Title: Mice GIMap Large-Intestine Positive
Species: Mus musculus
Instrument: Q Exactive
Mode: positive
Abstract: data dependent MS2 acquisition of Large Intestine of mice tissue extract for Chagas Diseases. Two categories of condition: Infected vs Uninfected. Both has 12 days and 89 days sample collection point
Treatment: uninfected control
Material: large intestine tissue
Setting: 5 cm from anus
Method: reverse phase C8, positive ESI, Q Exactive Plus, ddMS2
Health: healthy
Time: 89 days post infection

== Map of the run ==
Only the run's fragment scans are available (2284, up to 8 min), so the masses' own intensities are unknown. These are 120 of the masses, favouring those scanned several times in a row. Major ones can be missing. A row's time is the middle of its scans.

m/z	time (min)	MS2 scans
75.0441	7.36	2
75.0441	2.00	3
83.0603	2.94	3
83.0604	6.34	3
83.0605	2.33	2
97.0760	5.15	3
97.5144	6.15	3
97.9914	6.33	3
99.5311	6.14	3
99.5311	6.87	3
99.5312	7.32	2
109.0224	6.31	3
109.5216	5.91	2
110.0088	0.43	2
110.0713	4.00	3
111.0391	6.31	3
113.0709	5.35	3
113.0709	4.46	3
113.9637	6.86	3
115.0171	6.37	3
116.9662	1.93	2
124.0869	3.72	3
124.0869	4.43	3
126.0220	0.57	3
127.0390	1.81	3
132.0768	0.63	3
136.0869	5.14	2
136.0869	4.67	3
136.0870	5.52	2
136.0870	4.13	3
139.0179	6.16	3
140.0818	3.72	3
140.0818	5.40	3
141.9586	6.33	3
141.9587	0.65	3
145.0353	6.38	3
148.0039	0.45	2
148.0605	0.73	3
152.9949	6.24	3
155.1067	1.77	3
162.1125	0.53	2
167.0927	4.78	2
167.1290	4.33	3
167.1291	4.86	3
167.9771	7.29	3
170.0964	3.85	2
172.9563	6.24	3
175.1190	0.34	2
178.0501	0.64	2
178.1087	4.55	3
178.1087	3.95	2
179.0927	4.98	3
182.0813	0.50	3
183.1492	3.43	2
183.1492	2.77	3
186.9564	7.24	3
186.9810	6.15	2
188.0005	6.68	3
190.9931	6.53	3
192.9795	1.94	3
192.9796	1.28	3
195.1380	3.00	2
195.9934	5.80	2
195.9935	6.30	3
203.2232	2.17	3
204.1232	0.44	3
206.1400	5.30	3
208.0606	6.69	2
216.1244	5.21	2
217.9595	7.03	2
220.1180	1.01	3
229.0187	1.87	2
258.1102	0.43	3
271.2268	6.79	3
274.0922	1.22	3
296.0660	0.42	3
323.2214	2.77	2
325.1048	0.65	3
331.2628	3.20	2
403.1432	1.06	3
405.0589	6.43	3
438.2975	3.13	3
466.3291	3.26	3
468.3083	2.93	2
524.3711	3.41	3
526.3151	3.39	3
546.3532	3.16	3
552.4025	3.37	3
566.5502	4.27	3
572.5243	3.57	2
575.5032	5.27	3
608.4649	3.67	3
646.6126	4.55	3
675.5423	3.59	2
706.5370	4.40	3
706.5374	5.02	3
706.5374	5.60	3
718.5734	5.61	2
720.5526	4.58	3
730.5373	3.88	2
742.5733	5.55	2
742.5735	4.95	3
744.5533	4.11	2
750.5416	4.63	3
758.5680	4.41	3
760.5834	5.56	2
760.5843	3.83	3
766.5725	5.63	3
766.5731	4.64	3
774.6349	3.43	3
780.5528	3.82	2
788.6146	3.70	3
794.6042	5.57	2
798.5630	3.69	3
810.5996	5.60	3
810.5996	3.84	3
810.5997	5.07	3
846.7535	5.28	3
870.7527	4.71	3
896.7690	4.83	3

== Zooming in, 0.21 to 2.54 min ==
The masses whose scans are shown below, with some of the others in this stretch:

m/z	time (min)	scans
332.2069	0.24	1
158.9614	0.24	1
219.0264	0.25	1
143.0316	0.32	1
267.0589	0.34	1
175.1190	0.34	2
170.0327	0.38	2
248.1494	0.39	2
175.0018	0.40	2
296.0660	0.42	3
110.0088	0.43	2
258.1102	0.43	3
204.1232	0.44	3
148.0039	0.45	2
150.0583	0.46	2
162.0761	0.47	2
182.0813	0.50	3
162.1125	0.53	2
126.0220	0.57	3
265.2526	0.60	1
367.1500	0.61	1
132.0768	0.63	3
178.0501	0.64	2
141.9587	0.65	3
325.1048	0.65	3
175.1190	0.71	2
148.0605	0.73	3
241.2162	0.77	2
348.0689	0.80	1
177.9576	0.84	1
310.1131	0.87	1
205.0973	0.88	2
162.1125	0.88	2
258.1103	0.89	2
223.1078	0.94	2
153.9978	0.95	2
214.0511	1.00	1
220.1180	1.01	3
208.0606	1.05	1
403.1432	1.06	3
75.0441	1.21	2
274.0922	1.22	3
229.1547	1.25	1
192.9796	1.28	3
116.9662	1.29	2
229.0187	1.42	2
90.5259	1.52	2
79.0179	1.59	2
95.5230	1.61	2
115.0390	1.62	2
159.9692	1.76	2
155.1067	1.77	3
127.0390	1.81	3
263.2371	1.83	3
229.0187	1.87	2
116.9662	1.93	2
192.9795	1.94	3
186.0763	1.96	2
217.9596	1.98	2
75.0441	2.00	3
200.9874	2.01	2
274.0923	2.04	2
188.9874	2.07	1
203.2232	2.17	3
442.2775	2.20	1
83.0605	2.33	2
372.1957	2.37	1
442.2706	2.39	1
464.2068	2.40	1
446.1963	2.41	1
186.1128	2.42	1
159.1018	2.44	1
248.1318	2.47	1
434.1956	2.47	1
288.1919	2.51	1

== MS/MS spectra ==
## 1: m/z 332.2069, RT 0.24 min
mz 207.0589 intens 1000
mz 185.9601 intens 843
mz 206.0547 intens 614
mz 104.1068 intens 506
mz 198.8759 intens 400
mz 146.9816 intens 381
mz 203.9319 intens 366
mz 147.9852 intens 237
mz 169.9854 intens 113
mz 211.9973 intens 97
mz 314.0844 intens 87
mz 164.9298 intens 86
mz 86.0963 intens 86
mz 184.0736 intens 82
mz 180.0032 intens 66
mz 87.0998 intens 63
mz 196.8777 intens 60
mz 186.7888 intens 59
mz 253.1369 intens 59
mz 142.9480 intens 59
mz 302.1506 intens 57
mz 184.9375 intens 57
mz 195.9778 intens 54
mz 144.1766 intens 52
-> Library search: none. Formula: undetermined. Low-mass fragments fit 104.1068 C5H14NO+, 86.0963 C5H12N+.

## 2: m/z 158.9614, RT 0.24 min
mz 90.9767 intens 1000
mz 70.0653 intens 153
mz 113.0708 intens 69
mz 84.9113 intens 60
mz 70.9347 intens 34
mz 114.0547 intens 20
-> Likely salt cluster ion. This scan alone may not settle the call. Estimated probability 0.78.

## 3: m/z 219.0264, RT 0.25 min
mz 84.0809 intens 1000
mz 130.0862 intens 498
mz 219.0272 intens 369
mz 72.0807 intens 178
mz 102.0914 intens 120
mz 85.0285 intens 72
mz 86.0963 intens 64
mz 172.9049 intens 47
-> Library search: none. Formula: undetermined. Low-mass fragments fit 85.0285 C4H5O2+.

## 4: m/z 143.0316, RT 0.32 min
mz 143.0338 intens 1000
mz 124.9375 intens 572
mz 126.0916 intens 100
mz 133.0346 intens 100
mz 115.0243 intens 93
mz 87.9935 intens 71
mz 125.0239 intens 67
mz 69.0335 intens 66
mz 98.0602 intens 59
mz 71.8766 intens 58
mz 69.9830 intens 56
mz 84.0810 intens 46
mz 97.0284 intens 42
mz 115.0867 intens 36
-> Likely formula C6H6O4 ([M+H]+, ion C6H7O4+).

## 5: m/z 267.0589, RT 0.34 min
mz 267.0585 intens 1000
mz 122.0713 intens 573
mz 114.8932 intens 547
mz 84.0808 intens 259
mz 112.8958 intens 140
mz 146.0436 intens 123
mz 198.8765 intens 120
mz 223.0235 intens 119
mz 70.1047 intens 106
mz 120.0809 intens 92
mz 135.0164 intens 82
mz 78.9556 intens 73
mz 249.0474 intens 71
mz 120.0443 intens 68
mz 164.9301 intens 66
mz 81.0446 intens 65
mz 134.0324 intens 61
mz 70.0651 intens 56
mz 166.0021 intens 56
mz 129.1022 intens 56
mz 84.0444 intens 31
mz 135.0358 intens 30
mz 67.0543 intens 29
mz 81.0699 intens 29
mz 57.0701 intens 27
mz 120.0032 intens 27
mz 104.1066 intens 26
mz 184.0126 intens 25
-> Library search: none. Formula: undetermined. Neutral losses: H2O to 249.0474, C5H8O4 to 135.0164. Low-mass fragments fit 84.0808 C5H10N+, 84.0444 C4H6NO+, 81.0446 C4H5N2+, 70.0651 C4H8N+, 67.0543 C5H7+.

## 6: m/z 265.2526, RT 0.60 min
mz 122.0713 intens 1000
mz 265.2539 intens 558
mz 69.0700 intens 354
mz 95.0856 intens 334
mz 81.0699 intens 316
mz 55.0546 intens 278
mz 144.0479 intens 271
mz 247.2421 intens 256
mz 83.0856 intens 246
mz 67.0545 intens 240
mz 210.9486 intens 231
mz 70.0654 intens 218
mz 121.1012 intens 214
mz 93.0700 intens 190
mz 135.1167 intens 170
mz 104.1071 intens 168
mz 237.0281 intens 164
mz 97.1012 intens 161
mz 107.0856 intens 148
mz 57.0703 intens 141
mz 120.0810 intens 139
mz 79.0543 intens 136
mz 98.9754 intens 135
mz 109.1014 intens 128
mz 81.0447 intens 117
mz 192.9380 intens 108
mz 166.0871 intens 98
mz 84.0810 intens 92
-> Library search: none. Formula: undetermined. Neutral losses: H2O to 247.2421. Low-mass fragments fit 135.1167 C10H15+, 121.1012 C9H13+, 109.1014 C8H13+, 107.0856 C8H11+, 97.1012 C7H13+, 95.0856 C7H11+, 93.0700 C7H9+, 83.0856 C6H11+, 81.0699 C6H9+, 79.0543 C6H7+, 69.0700 C5H9+, 67.0545 C5H7+, 57.0703 C4H9+, 55.0546 C4H7+.

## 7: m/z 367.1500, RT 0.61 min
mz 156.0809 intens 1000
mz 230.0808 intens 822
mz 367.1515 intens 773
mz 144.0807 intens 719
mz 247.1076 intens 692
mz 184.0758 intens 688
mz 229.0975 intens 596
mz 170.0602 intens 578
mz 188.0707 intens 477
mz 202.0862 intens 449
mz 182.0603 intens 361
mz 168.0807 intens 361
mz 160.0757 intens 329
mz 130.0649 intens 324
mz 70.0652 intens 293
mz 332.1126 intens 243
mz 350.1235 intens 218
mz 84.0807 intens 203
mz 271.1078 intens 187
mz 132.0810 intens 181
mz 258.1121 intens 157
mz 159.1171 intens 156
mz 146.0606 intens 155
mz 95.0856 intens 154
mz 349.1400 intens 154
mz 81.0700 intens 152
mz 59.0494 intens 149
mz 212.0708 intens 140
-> The ion at 184.0758 would be the monomer if this is a proton-bound dimer. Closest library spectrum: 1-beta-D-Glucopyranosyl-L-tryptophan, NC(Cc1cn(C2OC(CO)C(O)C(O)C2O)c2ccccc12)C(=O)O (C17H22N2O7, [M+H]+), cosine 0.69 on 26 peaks; too weak to name it. Tentative formulas, best first: C17H23N2O7+, score 0.92. The first would be C17H22N2O7 as [M+H]+. Assuming C17H23N2O7+: fragment formulas: 350.1235 C17H20NO7+, 349.1400 C17H21N2O6+, 332.1126 C17H18NO6+, 271.1078 C15H15N2O3+, 258.1121 C15H16NO3+, 247.1076 C13H15N2O3+, 230.0808 C13H12NO3+, 229.0975 C13H13N2O2+, 202.0862 C12H12NO2+, 188.0707 C11H10NO2+, 184.0758 C12H10NO+, 182.0603 C12H8NO+, 170.0602 C11H8NO+, 168.0807 C12H10N+, 160.0757 C10H10NO+, 159.1171 C12H15+, 156.0809 C11H10N+, 146.0606 C9H8NO+, 144.0807 C10H10N+, 132.0810 C9H10N+, 130.0649 C9H8N+, 95.0856 C7H11+, 84.0807 C5H10N+, 81.0700 C6H9+, 70.0652 C4H8N+, 59.0494 C3H7O+. Neutral losses: NH3 to 350.1235, H2O to 349.1400, H2O + NH3 to 332.1126.

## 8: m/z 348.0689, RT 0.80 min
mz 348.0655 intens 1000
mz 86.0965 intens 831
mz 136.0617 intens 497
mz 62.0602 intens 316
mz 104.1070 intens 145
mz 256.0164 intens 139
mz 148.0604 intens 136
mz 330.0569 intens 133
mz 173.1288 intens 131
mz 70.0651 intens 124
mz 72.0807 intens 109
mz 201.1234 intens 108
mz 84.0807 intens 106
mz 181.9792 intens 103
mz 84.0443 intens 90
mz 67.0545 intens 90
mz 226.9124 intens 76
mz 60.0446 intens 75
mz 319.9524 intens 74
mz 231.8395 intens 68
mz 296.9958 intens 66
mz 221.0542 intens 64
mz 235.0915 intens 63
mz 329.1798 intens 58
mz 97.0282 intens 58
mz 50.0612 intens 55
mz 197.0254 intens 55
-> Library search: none. Formula: undetermined. Low-mass fragments fit 148.0604 C5H10NO4+, 136.0617 C5H6N5+, 104.1070 C5H14NO+, 97.0282 C5H5O2+, 86.0965 C5H12N+, 84.0807 C5H10N+, 84.0443 C4H6NO+, 72.0807 C4H10N+, 70.0651 C4H8N+, 67.0545 C5H7+, 62.0602 C2H8NO+, 60.0446 C2H6NO+.

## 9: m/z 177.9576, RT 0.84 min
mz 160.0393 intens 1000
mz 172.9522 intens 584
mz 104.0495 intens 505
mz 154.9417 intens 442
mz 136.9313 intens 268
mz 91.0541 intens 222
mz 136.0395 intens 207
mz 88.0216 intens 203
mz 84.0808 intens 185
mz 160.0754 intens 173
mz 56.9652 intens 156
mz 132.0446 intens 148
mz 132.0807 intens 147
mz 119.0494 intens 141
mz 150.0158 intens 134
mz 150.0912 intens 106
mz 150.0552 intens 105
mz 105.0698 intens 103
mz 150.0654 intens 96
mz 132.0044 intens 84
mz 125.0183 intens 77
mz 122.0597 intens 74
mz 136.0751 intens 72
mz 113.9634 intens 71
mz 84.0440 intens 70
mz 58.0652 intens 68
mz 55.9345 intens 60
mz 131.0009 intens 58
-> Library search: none. Formula: undetermined.

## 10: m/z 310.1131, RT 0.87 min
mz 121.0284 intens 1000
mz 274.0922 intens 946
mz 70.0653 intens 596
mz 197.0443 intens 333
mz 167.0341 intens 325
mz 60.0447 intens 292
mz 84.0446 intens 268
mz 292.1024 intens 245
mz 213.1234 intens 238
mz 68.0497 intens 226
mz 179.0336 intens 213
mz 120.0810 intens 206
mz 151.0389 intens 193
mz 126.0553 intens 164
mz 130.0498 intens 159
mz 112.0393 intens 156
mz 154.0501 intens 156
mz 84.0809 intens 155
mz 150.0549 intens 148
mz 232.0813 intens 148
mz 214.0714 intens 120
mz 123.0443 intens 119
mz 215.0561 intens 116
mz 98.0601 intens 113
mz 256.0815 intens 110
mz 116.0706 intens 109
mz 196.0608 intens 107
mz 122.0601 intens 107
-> [M+H]+ of N-acetylneuraminate (C11H19NO9); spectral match. CC(=O)NC1C(O)CC(O)(C(=O)O)OC1C(O)C(O)CO Ambiguous: Aceneuramic acid (CC(=O)NC(C(O)CC(=O)C(=O)O)C(O)C(O)C(O)CO) fits too.
Assigned peaks:
292.1024: C11H18NO8+ loss of H2O
274.0922: C11H16NO7+ loss of 2 H2O
256.0815: C11H14NO6+ loss of 3 H2O
232.0813: C9H14NO6+ loss of C2H6O3
215.0561: C9H11O6+
214.0714: C9H12NO5+
197.0443: C9H9O5+
196.0608: C9H10NO4+
179.0336: C9H7O4+
167.0341: C8H7O4+
154.0501: C7H8NO3+
151.0389: C8H7O3+
150.0549: C8H8NO2+
130.0498: C5H8NO3+
126.0553: C6H8NO2+
123.0443: C7H7O2+
122.0601: C7H8NO+
121.0284: C7H5O2+
112.0393: C5H6NO2+
84.0446: C4H6NO+
68.0497: C4H6N+
60.0447: C2H6NO+

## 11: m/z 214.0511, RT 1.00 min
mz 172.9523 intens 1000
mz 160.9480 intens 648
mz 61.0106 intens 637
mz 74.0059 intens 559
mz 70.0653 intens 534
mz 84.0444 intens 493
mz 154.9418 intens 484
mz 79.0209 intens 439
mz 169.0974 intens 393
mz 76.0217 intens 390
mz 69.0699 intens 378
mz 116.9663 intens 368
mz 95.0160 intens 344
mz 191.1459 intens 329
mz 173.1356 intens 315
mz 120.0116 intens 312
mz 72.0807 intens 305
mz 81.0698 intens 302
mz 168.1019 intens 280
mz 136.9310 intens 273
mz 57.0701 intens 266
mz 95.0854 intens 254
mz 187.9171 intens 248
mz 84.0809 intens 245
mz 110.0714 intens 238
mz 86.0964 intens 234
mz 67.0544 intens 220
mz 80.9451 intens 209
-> The ion is C7H13NNaO3S+. This ion alone may not settle the call. Estimated probability 0.91.
Assigned peaks:
120.0116: C3H6NO2S+ loss of C4H7NaO
95.0854: C7H11+
95.0160: C2H7O2S+
86.0964: C5H12N+
84.0809: C5H10N+
84.0444: C4H6NO+
81.0698: C6H9+
79.0209: C2H7OS+
76.0217: C2H6NS+
74.0059: C2H4NS+
72.0807: C4H10N+
70.0653: C4H8N+
69.0699: C5H9+
67.0544: C5H7+
61.0106: C2H5S+
57.0701: C4H9+

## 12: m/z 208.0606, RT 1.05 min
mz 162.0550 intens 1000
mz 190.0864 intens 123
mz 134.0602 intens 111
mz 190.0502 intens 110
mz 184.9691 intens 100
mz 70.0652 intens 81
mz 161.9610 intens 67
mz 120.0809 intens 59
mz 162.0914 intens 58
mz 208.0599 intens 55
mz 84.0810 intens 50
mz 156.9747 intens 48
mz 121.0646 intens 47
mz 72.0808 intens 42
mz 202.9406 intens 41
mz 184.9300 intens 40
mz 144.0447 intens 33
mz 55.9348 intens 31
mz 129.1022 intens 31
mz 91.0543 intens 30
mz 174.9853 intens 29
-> Likely formula C10H9NO4 ([M+H]+, ion C10H10NO4+). This scan alone may not settle the call. Estimated probability 0.72.
Assigned peaks:
208.0599: C10H10NO4+ precursor
190.0502: C10H8NO3+ loss of H2O
162.0550: C9H8NO2+ loss of CH2O2
134.0602: C8H8NO+ loss of C2H2O3
121.0646: C8H9O+ loss of C2HNO3
120.0809: C8H10N+ loss of C2O4

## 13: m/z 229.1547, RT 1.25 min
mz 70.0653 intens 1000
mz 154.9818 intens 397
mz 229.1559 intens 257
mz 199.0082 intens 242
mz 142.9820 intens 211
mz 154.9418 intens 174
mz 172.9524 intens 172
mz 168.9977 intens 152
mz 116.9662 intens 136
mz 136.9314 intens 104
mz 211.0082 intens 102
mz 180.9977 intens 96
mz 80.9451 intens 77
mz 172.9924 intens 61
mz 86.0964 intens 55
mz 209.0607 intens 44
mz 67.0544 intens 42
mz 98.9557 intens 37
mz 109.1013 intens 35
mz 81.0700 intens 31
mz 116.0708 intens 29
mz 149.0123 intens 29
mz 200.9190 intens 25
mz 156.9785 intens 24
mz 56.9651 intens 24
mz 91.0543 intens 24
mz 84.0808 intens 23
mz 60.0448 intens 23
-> Likely formula C11H20N2O3 ([M+H]+, ion C11H21N2O3+).

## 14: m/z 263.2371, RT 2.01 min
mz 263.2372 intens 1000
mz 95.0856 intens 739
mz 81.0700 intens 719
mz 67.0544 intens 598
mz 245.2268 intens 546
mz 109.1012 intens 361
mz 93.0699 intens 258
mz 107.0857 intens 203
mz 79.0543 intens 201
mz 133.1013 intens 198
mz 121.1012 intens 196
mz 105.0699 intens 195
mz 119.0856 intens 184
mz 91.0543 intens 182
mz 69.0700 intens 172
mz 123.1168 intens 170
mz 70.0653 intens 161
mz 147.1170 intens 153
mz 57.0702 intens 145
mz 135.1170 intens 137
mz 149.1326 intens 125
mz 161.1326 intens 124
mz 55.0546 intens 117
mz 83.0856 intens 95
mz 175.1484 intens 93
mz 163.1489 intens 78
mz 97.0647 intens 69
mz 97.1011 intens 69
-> [M+H-H2O]+ of FA 18:2, C18H32O2; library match, given at the level the spectrum supports.
Assigned peaks:
263.2372: C18H31O+ precursor
175.1484: C13H19+ loss of C5H12O
161.1326: C12H17+
149.1326: C11H17+
147.1170: C11H15+
135.1170: C10H15+
133.1013: C10H13+
123.1168: C9H15+
121.1012: C9H13+
119.0856: C9H11+
109.1012: C8H13+
107.0857: C8H11+
105.0699: C8H9+
97.1011: C7H13+
97.0647: C6H9O+
95.0856: C7H11+
93.0699: C7H9+
91.0543: C7H7+
83.0856: C6H11+
81.0700: C6H9+
79.0543: C6H7+
69.0700: C5H9+
67.0544: C5H7+
57.0702: C4H9+
55.0546: C4H7+

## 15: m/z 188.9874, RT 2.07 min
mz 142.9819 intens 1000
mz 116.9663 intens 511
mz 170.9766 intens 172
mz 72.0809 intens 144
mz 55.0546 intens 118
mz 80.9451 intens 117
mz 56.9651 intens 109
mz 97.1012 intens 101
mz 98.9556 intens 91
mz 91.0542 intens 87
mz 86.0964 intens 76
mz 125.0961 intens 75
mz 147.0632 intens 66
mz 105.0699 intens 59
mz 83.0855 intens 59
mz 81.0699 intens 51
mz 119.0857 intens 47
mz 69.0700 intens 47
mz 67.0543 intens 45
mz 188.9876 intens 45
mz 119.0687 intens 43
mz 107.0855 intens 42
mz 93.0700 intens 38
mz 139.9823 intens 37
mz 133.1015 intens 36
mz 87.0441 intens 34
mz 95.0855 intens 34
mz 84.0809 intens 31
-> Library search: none. Formula: undetermined. Neutral losses: H2O to 170.9766, CH2O2 to 142.9819.

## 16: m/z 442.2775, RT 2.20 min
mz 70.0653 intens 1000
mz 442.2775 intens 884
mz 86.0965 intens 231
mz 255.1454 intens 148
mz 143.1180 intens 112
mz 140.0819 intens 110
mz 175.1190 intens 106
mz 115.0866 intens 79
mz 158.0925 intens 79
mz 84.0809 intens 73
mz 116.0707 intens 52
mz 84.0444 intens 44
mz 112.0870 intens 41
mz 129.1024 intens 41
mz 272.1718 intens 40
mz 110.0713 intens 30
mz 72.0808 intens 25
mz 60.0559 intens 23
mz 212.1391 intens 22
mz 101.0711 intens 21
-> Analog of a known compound (CCC(C)C(N)C(=O)N1CCCC1C(=O)NC(CCCN=C(N)N)C(=O)O); mass difference +57.0215, +C2H3NO. Ion C19H36N7O5+, neutral C19H35N7O5. Treat the relationship as a lead only.
Assigned peaks:
442.2775: C19H36N7O5+ precursor
272.1718: C11H22N5O3+
255.1454: C11H19N4O3+
212.1391: C10H18N3O2+
175.1190: C6H15N4O2+
158.0925: C6H12N3O2+
143.1180: C7H15N2O+
140.0819: C6H10N3O+
129.1024: C6H13N2O+
116.0707: C5H10NO2+
115.0866: C5H11N2O+
112.0870: C5H10N3+
110.0713: C5H8N3+
86.0965: C5H12N+
84.0809: C5H10N+
84.0444: C4H6NO+
72.0808: C4H10N+
70.0653: C4H8N+

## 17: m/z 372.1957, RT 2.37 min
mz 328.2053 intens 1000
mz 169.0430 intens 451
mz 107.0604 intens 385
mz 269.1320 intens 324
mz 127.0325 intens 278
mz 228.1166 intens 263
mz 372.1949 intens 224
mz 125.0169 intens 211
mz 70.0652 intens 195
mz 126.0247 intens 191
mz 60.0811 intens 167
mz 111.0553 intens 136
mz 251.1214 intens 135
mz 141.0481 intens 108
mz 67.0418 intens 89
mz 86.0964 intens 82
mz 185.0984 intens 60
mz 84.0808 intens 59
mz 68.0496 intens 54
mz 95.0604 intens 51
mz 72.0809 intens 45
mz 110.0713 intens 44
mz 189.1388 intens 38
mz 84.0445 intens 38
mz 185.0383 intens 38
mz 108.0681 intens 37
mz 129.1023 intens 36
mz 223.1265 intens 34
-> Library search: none. Tentative formulas, best first: C17H30N3O4S+, score 0.12. Neutral losses: CO2 to 328.2053. Low-mass fragments fit 111.0553 C5H7N2O+, 107.0604 C6H7N2+, 95.0604 C5H7N2+, 86.0964 C5H12N+, 84.0808 C5H10N+, 70.0652 C4H8N+, 68.0496 C4H6N+, 60.0811 C3H10N+.

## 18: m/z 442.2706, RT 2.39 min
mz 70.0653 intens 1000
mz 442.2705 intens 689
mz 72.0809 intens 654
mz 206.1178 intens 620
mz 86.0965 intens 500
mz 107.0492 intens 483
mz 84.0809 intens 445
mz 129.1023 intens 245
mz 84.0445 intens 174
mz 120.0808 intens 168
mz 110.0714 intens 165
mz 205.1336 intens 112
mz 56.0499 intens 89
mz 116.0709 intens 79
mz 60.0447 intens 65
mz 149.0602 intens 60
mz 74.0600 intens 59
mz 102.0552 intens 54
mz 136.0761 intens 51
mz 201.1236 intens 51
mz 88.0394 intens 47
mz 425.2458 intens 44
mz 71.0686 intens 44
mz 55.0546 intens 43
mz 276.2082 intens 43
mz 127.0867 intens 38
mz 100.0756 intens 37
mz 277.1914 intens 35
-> Likely formula C25H35N3O4 ([M+H]+, ion C25H36N3O4+). Estimated probability 0.82.
Possible structures for C25H35N3O4 [M+H]+ (probability):
NCCCCN(CCCNC(=O)CCc1ccc(O)cc1)C(=O)CCc1ccc(O)cc1 (in silico) (0.09)
O=C(CCc1ccc(O)cc1)NCCCCNCCCNC(=O)CCc1ccc(O)cc1 (in silico) (0.05)
other (0.86)
Assigned peaks:
442.2705: C25H36N3O4+ precursor
206.1178: C12H16NO2+
205.1336: C12H17N2O+
201.1236: C9H17N2O3+
149.0602: C9H9O2+
136.0761: C8H10NO+
129.1023: C6H13N2O+
120.0808: C8H10N+
116.0709: C5H10NO2+
110.0714: C5H8N3+
107.0492: C7H7O+
102.0552: C4H8NO2+
88.0394: C3H6NO2+
86.0965: C5H12N+
84.0809: C5H10N+
84.0445: C4H6NO+
74.0600: C3H8NO+
72.0809: C4H10N+
70.0653: C4H8N+
60.0447: C2H6NO+
56.0499: C3H6N+
55.0546: C4H7+

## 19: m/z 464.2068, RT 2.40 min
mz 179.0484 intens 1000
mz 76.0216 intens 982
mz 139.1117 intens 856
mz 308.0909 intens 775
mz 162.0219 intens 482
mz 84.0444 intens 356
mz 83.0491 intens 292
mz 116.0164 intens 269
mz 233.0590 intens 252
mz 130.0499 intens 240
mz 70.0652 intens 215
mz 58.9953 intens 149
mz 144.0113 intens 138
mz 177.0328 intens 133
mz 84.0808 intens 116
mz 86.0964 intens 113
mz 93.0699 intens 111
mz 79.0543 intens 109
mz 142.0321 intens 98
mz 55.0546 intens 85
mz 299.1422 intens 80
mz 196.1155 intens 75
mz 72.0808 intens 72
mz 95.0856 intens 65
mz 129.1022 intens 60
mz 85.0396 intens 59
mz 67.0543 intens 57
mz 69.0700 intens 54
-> Formula C19H33N3O8S, ion [M+H]+. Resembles 4-hydroxynonenal glutathione (CCCCCC(O)C(CC=O)SCC(NC(=O)CCC(N)C(=O)O)C(=O)NCC(=O)O) but not peak for peak; possibly an isomer.
Assigned peaks:
308.0909: C10H18N3O6S+
196.1155: C11H18NS+
162.0219: C5H8NO3S+
139.1117: C9H15O+
130.0499: C5H8NO3+
116.0164: C4H6NOS+
86.0964: C5H12N+
84.0808: C5H10N+
84.0444: C4H6NO+
83.0491: C5H7O+
76.0216: C2H6NS+

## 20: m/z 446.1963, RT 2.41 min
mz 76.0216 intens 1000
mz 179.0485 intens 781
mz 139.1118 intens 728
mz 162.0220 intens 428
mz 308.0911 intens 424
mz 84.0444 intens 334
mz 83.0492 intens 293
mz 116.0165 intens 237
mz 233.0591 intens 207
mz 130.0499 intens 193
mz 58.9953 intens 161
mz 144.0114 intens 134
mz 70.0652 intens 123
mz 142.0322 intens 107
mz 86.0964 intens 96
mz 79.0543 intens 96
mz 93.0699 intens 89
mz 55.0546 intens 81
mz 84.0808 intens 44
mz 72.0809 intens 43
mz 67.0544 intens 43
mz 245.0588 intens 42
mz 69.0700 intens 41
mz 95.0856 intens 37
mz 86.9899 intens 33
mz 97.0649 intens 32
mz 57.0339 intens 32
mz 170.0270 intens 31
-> Elutes with scan 19, and together they fit one molecule, C19H33N3O8S, as [M+H]+ there and [M+H-H2O]+ here. So this ion is probably C19H32N3O7S+.
Assigned peaks:
308.0911: C10H18N3O6S+
245.0588: C9H13N2O4S+
170.0270: C7H8NO2S+
162.0220: C5H8NO3S+
144.0114: C5H6NO2S+
142.0322: C6H8NOS+
139.1118: C9H15O+
130.0499: C5H8NO3+
116.0165: C4H6NOS+
97.0649: C6H9O+
95.0856: C7H11+
86.9899: C3H3OS+
84.0444: C4H6NO+
83.0492: C5H7O+
79.0543: C6H7+
76.0216: C2H6NS+
69.0700: C5H9+
67.0544: C5H7+
58.9953: C2H3S+

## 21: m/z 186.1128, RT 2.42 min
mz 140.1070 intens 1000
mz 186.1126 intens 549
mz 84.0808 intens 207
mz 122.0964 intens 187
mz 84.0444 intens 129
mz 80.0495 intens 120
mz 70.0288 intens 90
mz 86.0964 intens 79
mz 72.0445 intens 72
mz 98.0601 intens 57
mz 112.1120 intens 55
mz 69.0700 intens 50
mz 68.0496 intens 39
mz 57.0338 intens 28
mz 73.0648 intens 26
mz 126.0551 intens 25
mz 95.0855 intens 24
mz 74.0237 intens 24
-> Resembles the [M+H]+ spectrum of 2-methyl-2-(piperidin-1-yl)propanoic acid (CC(C)(C(=O)O)N1CCCCC1, m/z 172.1332); the precursor differs by +O -H2. So [M+H]+ of C9H15NO3. The scaffold is a hypothesis.
Assigned peaks:
186.1126: C9H16NO3+ precursor
140.1070: C8H14NO+ loss of CH2O2
98.0601: C5H8NO+ loss of C4H8O2
86.0964: C5H12N+
84.0808: C5H10N+
84.0444: C4H6NO+
72.0445: C3H6NO+
70.0288: C3H4NO+
69.0700: C5H9+

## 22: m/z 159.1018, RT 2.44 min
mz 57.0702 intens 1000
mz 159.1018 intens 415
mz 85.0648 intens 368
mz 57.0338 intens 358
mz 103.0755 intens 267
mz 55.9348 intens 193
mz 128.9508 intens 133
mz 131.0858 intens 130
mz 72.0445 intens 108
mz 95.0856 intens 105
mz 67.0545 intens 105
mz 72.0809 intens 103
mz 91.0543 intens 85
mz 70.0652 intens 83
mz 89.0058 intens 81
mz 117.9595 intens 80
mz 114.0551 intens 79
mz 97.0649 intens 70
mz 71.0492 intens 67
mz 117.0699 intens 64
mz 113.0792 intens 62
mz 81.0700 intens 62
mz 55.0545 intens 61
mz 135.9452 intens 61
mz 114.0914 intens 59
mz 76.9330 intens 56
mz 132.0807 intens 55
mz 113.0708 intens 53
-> The ion is C8H15O3+. Estimated probability 0.99.
Possible structures (probability):
3-oxopropyl 3-methylbutanoate, CC(C)CC(=O)OCCC=O as [M+H]+ (0.18)
3-(3-methylbutyryl)-glycerol, CC(C)CC(=O)OCC(O)CO as [M+H-H2O]+ (0.07)
pentanoic acid 2,3-dihydroxy-propyl ester, CCCCC(=O)OCC(O)CO as [M+H-H2O]+ (0.05)
other (0.70)
Assigned peaks:
159.1018: C8H15O3+ precursor
103.0755: C5H11O2+ loss of C3H4O
97.0649: C6H9O+ loss of C2H6O2
95.0856: C7H11+ loss of CH2O2 + H2O
91.0543: C7H7+
85.0648: C5H9O+ loss of C3H6O2
81.0700: C6H9+ loss of C2H6O3
71.0492: C4H7O+ loss of C4H8O2
67.0545: C5H7+ loss of C3H8O3
57.0702: C4H9+
57.0338: C3H5O+
55.0545: C4H7+

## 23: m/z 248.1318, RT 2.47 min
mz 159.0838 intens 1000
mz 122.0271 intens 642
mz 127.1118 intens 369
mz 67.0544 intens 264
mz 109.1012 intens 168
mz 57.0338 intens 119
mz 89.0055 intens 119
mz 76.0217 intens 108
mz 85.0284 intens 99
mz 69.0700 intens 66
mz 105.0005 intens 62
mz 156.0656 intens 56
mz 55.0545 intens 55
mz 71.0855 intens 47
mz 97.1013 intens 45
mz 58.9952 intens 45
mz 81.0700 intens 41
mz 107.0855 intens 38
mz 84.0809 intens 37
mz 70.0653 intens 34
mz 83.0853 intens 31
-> Likely formula C11H21NO3S ([M+H]+, ion C11H22NO3S+). Estimated probability 0.99.
Possible structures for C11H21NO3S [M+H]+ (probability):
CCCCCC(=O)CCSCC(N)C(=O)O (in silico) (0.16)
other (0.84)
Assigned peaks:
159.0838: C8H15OS+ loss of C3H7NO2
156.0656: C7H10NO3+
127.1118: C8H15O+
122.0271: C3H8NO2S+
109.1012: C8H13+
105.0005: C3H5O2S+
97.1013: C7H13+
89.0055: C3H5OS+
85.0284: C4H5O2+
81.0700: C6H9+
76.0217: C2H6NS+
71.0855: C5H11+
69.0700: C5H9+
67.0544: C5H7+
58.9952: C2H3S+
57.0338: C3H5O+
55.0545: C4H7+

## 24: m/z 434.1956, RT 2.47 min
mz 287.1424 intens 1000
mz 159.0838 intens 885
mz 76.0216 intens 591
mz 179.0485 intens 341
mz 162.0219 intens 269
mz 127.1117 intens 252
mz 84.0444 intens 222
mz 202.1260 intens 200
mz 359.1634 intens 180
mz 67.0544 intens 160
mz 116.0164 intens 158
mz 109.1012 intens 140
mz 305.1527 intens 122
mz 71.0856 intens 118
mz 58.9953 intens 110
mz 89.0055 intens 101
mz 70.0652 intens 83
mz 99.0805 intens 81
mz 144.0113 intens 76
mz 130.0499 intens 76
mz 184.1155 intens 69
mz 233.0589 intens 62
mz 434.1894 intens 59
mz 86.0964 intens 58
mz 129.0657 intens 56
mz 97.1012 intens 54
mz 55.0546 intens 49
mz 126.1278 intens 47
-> Likely formula C18H31N3O7S ([M+H]+, ion C18H32N3O7S+). Estimated probability 0.97.
Possible structures for C18H31N3O7S [M+H]+ (probability):
CCCCCC(=O)CCSCC(NC(=O)CCC(N)C(=O)O)C(=O)NCC(=O)O (in silico) (0.21)
other (0.79)
Assigned peaks:
359.1634: C16H27N2O5S+ loss of C2H5NO2
305.1527: C13H25N2O4S+
287.1424: C13H23N2O3S+
202.1260: C10H20NOS+
184.1155: C10H18NS+
162.0219: C5H8NO3S+
159.0838: C8H15OS+
144.0113: C5H6NO2S+
130.0499: C5H8NO3+
129.0657: C5H9N2O2+
127.1117: C8H15O+
126.1278: C8H16N+
116.0164: C4H6NOS+
109.1012: C8H13+
99.0805: C6H11O+
97.1012: C7H13+
89.0055: C3H5OS+
86.0964: C5H12N+
84.0444: C4H6NO+
76.0216: C2H6NS+
71.0856: C5H11+
70.0652: C4H8N+
67.0544: C5H7+
58.9953: C2H3S+
55.0546: C4H7+

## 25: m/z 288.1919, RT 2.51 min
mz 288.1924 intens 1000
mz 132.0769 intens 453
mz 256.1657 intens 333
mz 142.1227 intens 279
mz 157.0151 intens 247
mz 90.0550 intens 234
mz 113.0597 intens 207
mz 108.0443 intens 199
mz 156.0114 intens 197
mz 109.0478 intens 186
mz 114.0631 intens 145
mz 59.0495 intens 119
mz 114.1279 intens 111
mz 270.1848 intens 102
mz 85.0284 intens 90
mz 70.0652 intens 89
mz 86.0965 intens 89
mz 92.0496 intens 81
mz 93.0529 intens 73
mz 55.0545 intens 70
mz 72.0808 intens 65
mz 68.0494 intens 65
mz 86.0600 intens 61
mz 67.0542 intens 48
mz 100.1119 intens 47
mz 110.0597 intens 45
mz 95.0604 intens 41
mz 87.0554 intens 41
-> Likely formula C13H25N3O4 ([M+H]+, ion C13H26N3O4+). This scan alone may not settle the call. Estimated probability 0.85.
Possible structures for C13H25N3O4 [M+H]+ (probability):
Val-Gly-Ile, CCC(C)C(NC(=O)CNC(=O)C(N)C(C)C)C(=O)O (0.29)
Val-Gly-Leu, CC(C)CC(NC(=O)CNC(=O)C(N)C(C)C)C(=O)O (0.07)
other (0.64)
Assigned peaks:
288.1924: C13H26N3O4+ precursor
256.1657: C12H22N3O3+ loss of CH4O
142.1227: C8H16NO+
132.0769: C4H10N3O2+
114.1279: C7H16N+
113.0597: C6H9O2+
110.0597: C6H8NO+
108.0443: C6H6NO+
100.1119: C6H14N+
95.0604: C5H7N2+
92.0496: C6H6N+
90.0550: C3H8NO2+
87.0554: C3H7N2O+
86.0965: C5H12N+
86.0600: C4H8NO+
85.0284: C4H5O2+
72.0808: C4H10N+
70.0652: C4H8N+
68.0494: C4H6N+
67.0542: C5H7+
59.0495: C3H7O+
55.0545: C4H7+

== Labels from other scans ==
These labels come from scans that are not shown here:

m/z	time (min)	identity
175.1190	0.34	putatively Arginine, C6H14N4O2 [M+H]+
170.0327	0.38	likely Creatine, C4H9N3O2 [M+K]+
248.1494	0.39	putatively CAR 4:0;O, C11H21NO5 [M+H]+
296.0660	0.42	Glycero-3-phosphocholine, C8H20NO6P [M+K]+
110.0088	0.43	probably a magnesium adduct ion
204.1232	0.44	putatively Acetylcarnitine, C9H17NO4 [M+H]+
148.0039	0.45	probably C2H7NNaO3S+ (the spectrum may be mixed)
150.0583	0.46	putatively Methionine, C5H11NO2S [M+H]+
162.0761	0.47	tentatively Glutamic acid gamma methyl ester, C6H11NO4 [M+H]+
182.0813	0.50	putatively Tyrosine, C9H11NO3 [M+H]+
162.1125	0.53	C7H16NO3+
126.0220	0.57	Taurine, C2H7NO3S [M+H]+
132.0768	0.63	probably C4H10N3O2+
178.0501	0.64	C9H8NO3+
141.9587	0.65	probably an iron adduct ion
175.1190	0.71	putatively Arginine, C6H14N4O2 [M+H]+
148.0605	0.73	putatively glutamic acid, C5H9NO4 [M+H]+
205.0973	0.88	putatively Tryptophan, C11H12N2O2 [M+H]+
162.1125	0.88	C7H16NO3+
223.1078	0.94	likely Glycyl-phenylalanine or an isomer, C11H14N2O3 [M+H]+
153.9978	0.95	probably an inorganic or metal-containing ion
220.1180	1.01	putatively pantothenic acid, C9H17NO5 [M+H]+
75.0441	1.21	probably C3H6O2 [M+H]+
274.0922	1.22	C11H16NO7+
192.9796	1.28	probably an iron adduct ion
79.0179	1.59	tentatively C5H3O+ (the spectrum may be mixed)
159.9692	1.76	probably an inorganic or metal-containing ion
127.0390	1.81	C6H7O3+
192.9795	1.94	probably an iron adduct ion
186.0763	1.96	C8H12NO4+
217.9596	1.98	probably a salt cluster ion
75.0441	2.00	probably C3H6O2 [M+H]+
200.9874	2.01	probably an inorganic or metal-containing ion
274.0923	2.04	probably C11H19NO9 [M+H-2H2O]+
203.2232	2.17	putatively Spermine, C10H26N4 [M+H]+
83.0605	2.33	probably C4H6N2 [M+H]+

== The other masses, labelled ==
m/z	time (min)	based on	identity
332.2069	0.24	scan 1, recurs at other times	unknown (perhaps background, or a peak's tail)
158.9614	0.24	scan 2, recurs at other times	probably a salt cluster ion (perhaps background, or a peak's tail)
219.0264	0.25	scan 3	unknown
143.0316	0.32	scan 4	probably C6H6O4 [M+H]+
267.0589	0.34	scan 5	unknown
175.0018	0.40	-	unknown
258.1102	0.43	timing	probably [M+H]+ of the molecule that gives 296.0660 (Glycero-3-phosphocholine)
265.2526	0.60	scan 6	unknown
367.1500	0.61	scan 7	unknown
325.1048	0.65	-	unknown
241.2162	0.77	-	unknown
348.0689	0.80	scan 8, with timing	probably [M+K]+ of the molecule that gives 310.1131 (putatively N-acetylneuraminate or an isomer)
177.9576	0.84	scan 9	unknown
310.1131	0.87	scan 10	putatively N-acetylneuraminate or an isomer, C11H19NO9 [M+H]+
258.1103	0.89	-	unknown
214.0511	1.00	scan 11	probably C7H13NNaO3S+
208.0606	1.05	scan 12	probably C10H9NO4 [M+H]+
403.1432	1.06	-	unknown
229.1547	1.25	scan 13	probably C11H20N2O3 [M+H]+
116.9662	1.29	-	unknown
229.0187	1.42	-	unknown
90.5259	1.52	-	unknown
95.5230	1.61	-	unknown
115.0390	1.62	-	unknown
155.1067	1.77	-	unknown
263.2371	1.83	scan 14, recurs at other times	putatively FA 18:2, C18H32O2 [M+H-H2O]+ (perhaps background, or a peak's tail)
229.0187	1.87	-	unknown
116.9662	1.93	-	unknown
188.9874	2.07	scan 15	unknown
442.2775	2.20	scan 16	C19H36N7O5+
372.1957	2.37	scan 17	unknown
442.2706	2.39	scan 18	probably C25H35N3O4 [M+H]+
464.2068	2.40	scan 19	tentatively 4-hydroxynonenal glutathione or an isomer, C19H33N3O8S [M+H]+
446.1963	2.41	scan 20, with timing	probably [M+H-H2O]+ of the molecule that gives 464.2068 (tentatively 4-hydroxynonenal glutathione or an isomer)
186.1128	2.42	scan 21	probably C9H15NO3 [M+H]+
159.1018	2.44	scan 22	C8H15O3+
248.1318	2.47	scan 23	probably C11H21NO3S [M+H]+
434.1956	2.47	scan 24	probably C18H31N3O7S [M+H]+
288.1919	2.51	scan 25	probably C13H25N3O4 [M+H]+

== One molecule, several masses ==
- At 0.42 min, 2 masses probably come from one molecule, Glycero-3-phosphocholine (C8H20NO6P): 296.0660 [M+K]+ and 258.1102 [M+H]+.
- At 0.87 min, 2 masses probably come from one molecule, putatively N-acetylneuraminate or an isomer (C11H19NO9): 310.1131 [M+H]+ and 348.0689 [M+K]+.
- At 2.40 min, 2 masses probably come from one molecule, tentatively 4-hydroxynonenal glutathione or an isomer (C19H33N3O8S): 464.2068 [M+H]+ and 446.1963 [M+H-H2O]+.